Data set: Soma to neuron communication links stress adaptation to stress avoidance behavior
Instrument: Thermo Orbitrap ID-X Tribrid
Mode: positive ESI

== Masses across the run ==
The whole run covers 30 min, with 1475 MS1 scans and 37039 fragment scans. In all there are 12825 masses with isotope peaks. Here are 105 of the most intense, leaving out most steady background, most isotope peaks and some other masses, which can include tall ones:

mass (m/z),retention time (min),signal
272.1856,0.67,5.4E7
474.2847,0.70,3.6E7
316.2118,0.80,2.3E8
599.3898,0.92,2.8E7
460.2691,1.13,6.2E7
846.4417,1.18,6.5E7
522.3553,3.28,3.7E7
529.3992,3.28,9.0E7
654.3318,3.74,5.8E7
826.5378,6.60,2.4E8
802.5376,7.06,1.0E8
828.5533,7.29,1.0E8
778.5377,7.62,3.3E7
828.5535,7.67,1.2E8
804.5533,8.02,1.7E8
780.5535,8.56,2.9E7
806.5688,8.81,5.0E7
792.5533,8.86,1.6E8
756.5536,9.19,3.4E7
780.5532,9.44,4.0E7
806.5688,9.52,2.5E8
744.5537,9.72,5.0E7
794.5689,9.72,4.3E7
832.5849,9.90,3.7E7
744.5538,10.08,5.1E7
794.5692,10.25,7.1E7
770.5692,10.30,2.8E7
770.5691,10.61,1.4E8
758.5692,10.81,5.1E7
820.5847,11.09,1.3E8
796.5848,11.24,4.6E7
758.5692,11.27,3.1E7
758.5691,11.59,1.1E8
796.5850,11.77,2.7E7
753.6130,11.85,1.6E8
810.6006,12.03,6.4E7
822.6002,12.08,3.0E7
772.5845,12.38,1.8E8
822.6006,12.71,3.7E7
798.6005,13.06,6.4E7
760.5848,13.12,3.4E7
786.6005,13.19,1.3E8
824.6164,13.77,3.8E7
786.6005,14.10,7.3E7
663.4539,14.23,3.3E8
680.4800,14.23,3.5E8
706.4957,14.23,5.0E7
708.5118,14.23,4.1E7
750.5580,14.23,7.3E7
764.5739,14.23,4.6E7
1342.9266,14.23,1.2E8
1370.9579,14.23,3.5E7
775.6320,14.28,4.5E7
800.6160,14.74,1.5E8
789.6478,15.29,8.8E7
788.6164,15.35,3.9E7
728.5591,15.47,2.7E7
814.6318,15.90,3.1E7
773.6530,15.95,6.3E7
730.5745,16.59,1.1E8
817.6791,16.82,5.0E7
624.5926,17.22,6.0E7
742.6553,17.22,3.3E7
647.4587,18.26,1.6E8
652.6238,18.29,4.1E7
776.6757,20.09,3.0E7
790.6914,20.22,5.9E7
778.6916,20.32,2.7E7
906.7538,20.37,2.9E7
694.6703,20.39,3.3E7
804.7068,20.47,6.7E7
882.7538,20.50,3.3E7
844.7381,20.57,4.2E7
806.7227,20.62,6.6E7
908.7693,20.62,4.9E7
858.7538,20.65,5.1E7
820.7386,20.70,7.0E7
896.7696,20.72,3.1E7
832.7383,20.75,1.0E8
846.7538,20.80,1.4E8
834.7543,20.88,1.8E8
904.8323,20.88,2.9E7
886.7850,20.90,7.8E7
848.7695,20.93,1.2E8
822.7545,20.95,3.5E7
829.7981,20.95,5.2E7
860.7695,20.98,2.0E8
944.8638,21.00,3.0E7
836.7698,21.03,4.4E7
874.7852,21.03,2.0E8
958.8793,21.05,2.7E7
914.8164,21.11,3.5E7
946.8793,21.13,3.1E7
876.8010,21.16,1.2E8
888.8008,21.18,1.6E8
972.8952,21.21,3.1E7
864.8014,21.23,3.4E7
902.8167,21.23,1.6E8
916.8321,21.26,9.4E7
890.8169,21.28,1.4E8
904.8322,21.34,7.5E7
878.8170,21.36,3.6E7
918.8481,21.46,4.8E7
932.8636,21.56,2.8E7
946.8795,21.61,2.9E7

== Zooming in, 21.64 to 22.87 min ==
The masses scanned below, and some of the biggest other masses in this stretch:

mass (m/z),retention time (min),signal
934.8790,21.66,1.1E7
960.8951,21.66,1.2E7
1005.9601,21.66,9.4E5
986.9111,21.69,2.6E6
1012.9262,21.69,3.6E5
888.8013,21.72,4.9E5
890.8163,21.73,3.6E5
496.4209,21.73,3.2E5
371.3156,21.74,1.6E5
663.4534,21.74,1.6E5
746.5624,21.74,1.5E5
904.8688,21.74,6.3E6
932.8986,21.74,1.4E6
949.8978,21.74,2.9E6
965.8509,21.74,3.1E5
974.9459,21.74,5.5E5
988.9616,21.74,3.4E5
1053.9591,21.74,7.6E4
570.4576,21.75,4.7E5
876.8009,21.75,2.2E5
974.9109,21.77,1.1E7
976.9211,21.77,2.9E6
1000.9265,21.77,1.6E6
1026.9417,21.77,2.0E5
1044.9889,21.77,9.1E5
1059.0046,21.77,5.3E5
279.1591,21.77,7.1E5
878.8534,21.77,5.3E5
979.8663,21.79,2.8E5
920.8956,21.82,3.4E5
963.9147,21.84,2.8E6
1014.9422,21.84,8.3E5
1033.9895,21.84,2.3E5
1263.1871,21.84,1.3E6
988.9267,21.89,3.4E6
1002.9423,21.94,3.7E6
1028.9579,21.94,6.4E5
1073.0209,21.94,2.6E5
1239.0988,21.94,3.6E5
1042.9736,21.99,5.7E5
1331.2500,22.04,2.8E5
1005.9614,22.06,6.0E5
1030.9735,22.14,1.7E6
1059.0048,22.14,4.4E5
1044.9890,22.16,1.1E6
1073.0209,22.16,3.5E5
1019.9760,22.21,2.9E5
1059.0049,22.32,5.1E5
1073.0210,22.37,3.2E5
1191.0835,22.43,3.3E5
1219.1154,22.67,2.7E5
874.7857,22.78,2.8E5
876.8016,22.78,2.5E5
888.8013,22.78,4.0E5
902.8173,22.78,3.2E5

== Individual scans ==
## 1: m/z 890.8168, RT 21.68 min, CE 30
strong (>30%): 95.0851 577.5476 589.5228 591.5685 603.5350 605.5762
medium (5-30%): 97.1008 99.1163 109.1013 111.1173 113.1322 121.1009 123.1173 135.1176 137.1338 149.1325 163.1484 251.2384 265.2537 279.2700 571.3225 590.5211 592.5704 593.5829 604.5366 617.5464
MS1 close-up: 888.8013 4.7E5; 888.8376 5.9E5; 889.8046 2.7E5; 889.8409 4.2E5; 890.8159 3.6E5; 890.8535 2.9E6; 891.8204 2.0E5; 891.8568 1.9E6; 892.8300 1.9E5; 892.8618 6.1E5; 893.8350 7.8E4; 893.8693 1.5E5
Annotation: C56H108NO6+; most likely C56H104O6 as [M+NH4]+. No structure assigned. Likely class: Glycerolipids.
Assigned peaks: 95.0851 C7H11+; 97.1008 C7H13+; 99.1163 C7H15+; 109.1013 C8H13+; 111.1173 C8H15+; 113.1322 C8H17+; 121.1009 C9H13+; 123.1173 C9H15+; 135.1176 C10H15+; 149.1325 C11H17+; 163.1484 C12H19+; 591.5685 C39H75O3+; 603.5350 C39H71O4+

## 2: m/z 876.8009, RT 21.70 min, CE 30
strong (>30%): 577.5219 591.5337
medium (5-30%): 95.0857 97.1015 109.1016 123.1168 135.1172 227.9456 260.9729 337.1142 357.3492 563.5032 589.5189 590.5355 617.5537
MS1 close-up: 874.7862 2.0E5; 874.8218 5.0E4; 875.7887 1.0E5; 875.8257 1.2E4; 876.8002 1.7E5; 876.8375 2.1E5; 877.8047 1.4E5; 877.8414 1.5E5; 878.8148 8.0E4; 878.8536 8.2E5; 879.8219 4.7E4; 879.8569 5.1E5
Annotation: C55H106NO6+; most likely C55H102O6 as [M+NH4]+. No structure assigned.
Assigned peaks: 95.0857 C7H11+; 97.1015 C7H13+; 109.1016 C8H13+; 123.1168 C9H15+; 135.1172 C10H15+; 563.5032 C36H67O4+; 589.5189 C38H69O4+; 590.5355 C34H72NO6+; 591.5337 C38H71O4+

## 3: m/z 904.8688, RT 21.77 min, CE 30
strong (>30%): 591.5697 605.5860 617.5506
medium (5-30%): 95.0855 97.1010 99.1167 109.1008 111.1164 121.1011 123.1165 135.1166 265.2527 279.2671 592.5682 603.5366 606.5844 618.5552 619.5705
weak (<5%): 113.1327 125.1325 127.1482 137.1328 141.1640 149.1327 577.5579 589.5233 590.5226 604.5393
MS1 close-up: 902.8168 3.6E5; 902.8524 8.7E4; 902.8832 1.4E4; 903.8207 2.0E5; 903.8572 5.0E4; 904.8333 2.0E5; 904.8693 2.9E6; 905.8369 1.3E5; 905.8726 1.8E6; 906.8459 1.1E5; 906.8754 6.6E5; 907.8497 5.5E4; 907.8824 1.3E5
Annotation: Tentative composition C58H114NO5+.
Assigned peaks: 95.0855 C7H11+; 97.1010 C7H13+; 99.1167 C7H15+; 109.1008 C8H13+; 111.1164 C8H15+; 121.1011 C9H13+; 123.1165 C9H15+; 135.1166 C10H15+; 149.1327 C11H17+; 265.2527 C18H33O+; 279.2671 C19H35O+; 591.5697 C39H75O3+; 605.5860 C40H77O3+

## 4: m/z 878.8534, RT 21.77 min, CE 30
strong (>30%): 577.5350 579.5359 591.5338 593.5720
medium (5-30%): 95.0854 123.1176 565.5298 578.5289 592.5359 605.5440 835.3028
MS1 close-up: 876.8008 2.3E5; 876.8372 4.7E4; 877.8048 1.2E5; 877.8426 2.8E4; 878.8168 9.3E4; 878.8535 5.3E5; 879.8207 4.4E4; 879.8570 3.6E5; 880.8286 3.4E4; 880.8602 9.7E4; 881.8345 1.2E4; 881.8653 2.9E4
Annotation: Tentative composition C56H112NO5+. Much of the strong signal is not assigned to this ion.

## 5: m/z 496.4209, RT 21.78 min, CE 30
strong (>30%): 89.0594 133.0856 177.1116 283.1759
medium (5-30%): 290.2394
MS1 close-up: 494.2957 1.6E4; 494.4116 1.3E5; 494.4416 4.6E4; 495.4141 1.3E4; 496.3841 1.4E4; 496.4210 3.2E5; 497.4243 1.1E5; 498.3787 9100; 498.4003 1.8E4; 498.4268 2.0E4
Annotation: C26H58NO7+; most likely C26H54O7 as [M+NH4]+. No structure assigned. Likely class: Organooxygen compounds.

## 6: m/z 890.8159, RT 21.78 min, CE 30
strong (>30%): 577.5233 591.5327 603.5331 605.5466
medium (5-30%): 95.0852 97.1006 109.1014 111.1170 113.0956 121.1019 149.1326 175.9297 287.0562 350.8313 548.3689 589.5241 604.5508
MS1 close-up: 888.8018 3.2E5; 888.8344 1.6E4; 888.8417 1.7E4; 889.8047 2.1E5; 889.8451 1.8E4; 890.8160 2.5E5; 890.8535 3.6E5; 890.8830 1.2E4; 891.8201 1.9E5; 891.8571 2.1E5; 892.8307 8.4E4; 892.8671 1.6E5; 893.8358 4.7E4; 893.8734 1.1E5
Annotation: The ion is C56H108NO6+. Likely class: Glycerolipids. The spectrum may be mixed.
Assigned peaks: 95.0852 C7H11+; 97.1006 C7H13+; 109.1014 C8H13+; 111.1170 C8H15+; 113.0956 C7H13O+; 121.1019 C9H13+; 149.1326 C11H17+; 591.5327 C38H71O4+; 603.5331 C39H71O4+; 604.5508 C35H74NO6+

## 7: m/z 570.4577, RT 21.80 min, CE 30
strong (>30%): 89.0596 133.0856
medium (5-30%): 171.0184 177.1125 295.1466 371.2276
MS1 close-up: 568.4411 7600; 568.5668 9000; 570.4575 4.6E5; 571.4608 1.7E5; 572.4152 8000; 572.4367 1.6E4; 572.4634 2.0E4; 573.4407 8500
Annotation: C29H64NO9+; most likely C29H60O9 as [M+NH4]+. No structure assigned.
Chance of each structure for C29H60O9 [M+NH4]+: CCCCCCCCCCCC(C)OCCOCCOCCOCCOCCOCCOCCOCCO (0.26); CCCCCCCCCCCCCOCCOCCOCCOCCOCCOCCOCCOCCO (0.14); CCCCCCCCCCC(CC)OCCOCCOCCOCCOCCOCCOCCOCCO (in silico) (0.04); CCCCCCC(CCCCCC)OCCOCCOCCOCCOCCOCCOCCOCCO (in silico) (0.03); other (0.53)
Assigned peaks: 89.0596 C4H9O2+; 133.0856 C6H13O3+; 177.1125 C8H17O4+; 371.2276 C16H35O9+

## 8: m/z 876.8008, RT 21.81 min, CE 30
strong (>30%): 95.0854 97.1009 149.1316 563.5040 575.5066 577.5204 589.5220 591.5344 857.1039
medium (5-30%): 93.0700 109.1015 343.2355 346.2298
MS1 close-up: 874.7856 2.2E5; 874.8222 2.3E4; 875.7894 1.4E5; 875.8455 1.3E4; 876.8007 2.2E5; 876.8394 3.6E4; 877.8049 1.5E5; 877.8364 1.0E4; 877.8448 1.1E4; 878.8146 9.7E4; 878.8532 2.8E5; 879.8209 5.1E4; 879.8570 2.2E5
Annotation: The ion is C55H106NO6+. Likely class: Glycerolipids.
Assigned peaks: 93.0700 C7H9+; 95.0854 C7H11+; 97.1009 C7H13+; 109.1015 C8H13+; 149.1316 C11H17+; 563.5040 C36H67O4+; 591.5344 C38H71O4+

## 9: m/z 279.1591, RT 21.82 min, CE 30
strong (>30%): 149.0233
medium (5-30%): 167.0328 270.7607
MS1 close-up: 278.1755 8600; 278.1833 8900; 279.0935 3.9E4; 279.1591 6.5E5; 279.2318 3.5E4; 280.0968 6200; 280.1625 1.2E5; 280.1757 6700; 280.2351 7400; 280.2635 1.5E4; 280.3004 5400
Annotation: The ion is C16H23O4+. Likely class: Benzene and substituted derivatives.
Chance of each structure for C16H22O4 [M+H]+: Diisobutyl phthalate, CC(C)COC(=O)c1ccccc1C(=O)OCC(C)C (0.26); Octyl hydrogen phthalate, CCCCCCCCOC(=O)c1ccccc1C(=O)O (0.08); Dibutyl phthalate, CCCCOC(=O)c1ccccc1C(=O)OCCCC (0.06); other (0.60)
Assigned peaks: 149.0233 C8H5O3+; 167.0328 C8H7O4+

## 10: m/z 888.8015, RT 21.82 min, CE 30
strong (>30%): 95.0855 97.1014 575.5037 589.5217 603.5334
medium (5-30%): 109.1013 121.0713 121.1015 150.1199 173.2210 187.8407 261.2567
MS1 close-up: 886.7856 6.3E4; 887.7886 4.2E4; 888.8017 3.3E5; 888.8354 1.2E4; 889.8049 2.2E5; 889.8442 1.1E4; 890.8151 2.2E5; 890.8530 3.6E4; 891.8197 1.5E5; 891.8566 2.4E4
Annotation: triacylglycerol; TG 53:3; C56H102O6; [M+NH4]+. Sum composition; the individual chains are not resolved.
Assigned peaks: 95.0855 C7H11+; 97.1014 C7H13+; 109.1013 C8H13+; 121.1015 C9H13+; 261.2567 C19H33+; 575.5037 C37H67O4+; 603.5334 C39H71O4+

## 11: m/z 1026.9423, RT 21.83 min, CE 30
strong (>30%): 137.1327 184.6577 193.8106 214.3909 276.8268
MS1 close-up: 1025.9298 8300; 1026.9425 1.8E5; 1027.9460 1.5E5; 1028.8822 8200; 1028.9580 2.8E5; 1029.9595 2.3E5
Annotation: Tentative composition C66H124NO6+. Much of the strong signal is not assigned to this ion.

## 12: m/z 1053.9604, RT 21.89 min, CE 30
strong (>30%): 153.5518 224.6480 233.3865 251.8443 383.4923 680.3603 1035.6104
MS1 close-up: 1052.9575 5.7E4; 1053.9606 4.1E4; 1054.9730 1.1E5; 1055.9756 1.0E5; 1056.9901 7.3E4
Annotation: Tentative composition C68H126NO6+. What was isolated is the M+1 isotope of that ion.

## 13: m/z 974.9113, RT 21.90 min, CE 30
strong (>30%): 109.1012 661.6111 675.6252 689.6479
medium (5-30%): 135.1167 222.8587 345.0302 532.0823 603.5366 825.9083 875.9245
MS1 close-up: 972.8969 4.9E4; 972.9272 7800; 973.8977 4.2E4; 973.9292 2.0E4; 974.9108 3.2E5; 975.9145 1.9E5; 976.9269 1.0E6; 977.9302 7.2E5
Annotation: Lipid: TG 59:2 (C62H116O6, [M+NH4]+). Sum composition; the individual chains are not resolved.
Assigned peaks: 109.1012 C8H13+; 135.1167 C10H15+; 661.6111 C43H81O4+

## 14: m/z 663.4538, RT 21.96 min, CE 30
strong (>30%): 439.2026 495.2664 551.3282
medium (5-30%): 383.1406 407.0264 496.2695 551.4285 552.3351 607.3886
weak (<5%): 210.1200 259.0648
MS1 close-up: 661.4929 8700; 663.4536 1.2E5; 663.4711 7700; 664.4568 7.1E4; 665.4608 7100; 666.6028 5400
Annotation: Tris(2,4-di-tert-butylphenyl)phosphate, C42H63O4P, [M+H]+, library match (level 2). SMILES CC(C)(C)c1ccc(OP(=O)(Oc2ccc(C(C)(C)C)cc2C(C)(C)C)Oc2ccc(C(C)(C)C)cc2C(C)(C)C)c(C(C)(C)C)c1. Belongs to Organic acids and derivatives / Organic phosphoric acids and derivatives.
Assigned peaks: 383.1406 C22H24O4P+; 439.2026 C26H32O4P+; 495.2664 C30H40O4P+; 551.3282 C34H48O4P+; 607.3886 C38H56O4P+

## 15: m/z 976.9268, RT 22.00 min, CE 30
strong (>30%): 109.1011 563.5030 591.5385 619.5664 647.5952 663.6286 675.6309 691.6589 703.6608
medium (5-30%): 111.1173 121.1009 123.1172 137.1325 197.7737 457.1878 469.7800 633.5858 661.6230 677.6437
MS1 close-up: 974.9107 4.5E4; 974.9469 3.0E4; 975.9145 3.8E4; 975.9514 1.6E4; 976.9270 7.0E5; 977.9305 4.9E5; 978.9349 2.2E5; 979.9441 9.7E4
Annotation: triacylglycerol; TG 59:1; C62H118O6; [M+NH4]+.
Assigned peaks: 109.1011 C8H13+; 111.1173 C8H15+; 121.1009 C9H13+; 123.1172 C9H15+; 137.1325 C10H17+; 563.5030 C36H67O4+; 619.5664 C40H75O4+; 647.5952 C42H79O4+; 663.6286 C43H83O4+; 677.6437 C44H85O4+; 691.6589 C45H87O4+; 703.6608 C46H87O4+

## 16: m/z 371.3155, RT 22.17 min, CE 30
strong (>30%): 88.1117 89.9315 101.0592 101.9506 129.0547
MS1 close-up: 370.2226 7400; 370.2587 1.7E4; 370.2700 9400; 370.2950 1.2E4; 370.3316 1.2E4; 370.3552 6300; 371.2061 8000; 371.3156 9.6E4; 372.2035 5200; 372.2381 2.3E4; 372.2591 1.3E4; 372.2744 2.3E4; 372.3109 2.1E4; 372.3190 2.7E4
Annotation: The ion is C22H43O4+.
Assigned peaks: 101.0592 C5H9O2+; 129.0547 C6H9O3+

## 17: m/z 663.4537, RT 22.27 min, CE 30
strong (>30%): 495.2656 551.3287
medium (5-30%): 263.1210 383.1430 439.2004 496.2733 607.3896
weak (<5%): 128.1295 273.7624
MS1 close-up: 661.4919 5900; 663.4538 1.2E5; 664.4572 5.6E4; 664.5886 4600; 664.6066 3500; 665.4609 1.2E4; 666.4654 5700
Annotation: [M+H]+, C42H63O4P, CC(C)(C)c1ccc(OP(=O)(Oc2ccc(C(C)(C)C)cc2C(C)(C)C)Oc2ccc(C(C)(C)C)cc2C(C)(C)C)c(C(C)(C)C)c1, Tris(2,4-di-tert-butylphenyl)phosphate [level 2] No standard was run, so an isomer is possible. (Organic phosphoric acids and derivatives).
Assigned peaks: 495.2656 C30H40O4P+; 551.3287 C34H48O4P+; 607.3896 C38H56O4P+

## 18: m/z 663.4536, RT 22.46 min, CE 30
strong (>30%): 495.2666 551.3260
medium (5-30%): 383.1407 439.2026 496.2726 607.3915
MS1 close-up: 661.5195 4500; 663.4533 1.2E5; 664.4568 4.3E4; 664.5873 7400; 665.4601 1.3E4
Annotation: [M+H]+, C42H63O4P, CC(C)(C)c1ccc(OP(=O)(Oc2ccc(C(C)(C)C)cc2C(C)(C)C)Oc2ccc(C(C)(C)C)cc2C(C)(C)C)c(C(C)(C)C)c1, Tris(2,4-di-tert-butylphenyl)phosphate [level 2].
Assigned peaks: 383.1407 C22H24O4P+; 439.2026 C26H32O4P+; 551.3260 C34H48O4P+; 607.3915 C38H56O4P+

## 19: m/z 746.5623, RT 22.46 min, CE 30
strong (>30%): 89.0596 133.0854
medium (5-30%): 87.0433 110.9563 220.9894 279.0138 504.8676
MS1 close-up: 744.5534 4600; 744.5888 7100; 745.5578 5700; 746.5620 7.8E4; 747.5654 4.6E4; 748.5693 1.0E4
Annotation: C37H80NO13+; most likely C37H76O13 as [M+NH4]+. No structure assigned. Likely class: Organooxygen compounds.
Chance of each structure for C37H76O13 [M+NH4]+: CCCCCCCCCCCCCOCCOCCOCCOCCOCCOCCOCCOCCOCCOCCOCCOCCO (0.46); CC(C)CCCCCCCCCCOCCOCCOCCOCCOCCOCCOCCOCCOCCOCCOCCOCCO (0.04); other (0.50)
Assigned peaks: 87.0433 C4H7O2+; 89.0596 C4H9O2+; 133.0854 C6H13O3+

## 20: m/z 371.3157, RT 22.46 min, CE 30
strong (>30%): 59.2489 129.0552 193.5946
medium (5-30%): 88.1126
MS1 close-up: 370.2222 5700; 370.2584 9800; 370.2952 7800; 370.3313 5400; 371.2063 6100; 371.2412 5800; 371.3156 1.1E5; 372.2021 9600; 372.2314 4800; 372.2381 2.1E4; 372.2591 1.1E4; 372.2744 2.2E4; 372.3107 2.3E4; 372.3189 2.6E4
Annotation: The ion is C22H43O4+. A better scan would help confirm this.
Assigned peaks: 129.0552 C6H9O3+

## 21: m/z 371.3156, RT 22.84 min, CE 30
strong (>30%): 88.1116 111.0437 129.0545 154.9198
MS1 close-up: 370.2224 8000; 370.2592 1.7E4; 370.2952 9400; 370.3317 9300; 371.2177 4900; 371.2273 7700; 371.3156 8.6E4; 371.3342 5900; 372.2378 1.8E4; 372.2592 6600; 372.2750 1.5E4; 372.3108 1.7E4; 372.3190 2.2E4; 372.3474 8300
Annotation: Tentative composition C22H43O4+.
Assigned peaks: 111.0437 C6H7O2+; 129.0545 C6H9O3+

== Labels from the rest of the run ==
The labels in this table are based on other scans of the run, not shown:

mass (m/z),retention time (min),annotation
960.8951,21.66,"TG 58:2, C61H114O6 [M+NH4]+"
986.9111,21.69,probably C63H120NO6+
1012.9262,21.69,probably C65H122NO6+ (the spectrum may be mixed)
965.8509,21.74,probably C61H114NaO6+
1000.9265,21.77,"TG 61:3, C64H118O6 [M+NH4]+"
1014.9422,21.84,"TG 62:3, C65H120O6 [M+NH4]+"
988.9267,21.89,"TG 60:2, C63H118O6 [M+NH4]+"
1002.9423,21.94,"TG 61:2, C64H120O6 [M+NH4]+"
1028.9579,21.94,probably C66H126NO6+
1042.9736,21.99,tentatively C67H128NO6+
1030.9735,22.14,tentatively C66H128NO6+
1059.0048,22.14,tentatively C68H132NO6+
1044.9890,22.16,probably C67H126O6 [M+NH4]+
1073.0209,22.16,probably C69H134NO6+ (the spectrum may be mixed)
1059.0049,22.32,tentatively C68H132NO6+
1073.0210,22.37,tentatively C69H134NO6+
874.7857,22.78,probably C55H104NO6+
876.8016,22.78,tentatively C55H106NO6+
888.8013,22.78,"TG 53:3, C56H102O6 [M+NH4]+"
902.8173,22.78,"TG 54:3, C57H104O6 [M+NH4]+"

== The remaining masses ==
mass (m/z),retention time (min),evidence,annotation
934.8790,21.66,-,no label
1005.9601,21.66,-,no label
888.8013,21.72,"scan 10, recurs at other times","TG 53:3, C56H102O6 [M+NH4]+ (perhaps background, or a peak's tail)"
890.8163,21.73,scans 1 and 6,probably C56H104O6 [M+NH4]+
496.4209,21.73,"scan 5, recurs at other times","probably C26H54O7 [M+NH4]+ (perhaps background, or a peak's tail)"
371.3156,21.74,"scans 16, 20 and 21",C22H43O4+
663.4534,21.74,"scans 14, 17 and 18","putatively Tris(2,4-di-tert-butylphenyl)phosphate, C42H63O4P [M+H]+, usually a lab contaminant"
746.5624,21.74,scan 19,probably C37H76O13 [M+NH4]+
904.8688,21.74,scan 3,tentatively C58H114NO5+
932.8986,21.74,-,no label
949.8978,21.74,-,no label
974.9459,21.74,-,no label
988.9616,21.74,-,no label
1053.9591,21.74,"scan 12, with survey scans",probably an isotope peak of 1052.9552
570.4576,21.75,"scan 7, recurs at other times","probably C29H60O9 [M+NH4]+ (perhaps background, or a peak's tail)"
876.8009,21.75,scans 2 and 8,probably C55H102O6 [M+NH4]+
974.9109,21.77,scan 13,"TG 59:2, C62H116O6 [M+NH4]+"
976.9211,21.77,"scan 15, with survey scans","probably an isotope peak of 974.9109, and not the ion that its scan alone suggests"
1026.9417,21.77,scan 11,tentatively C66H124NO6+ (the spectrum may be mixed)
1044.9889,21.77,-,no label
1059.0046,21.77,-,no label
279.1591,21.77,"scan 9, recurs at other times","C16H23O4+ (perhaps background, or a peak's tail)"
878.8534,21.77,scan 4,tentatively C56H112NO5+ (the spectrum may be mixed)
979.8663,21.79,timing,probably [M+Na]+ of the molecule that gives 974.9109 (TG 59:2)
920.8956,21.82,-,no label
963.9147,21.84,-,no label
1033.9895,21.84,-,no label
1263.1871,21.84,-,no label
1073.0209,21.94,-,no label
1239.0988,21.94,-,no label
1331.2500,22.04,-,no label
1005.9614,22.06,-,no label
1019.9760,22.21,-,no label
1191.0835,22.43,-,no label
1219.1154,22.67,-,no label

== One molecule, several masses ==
- At 21.77 min, 2 masses probably come from one molecule, TG 59:2 (C62H116O6): 974.9109 [M+NH4]+ and 979.8663 [M+Na]+.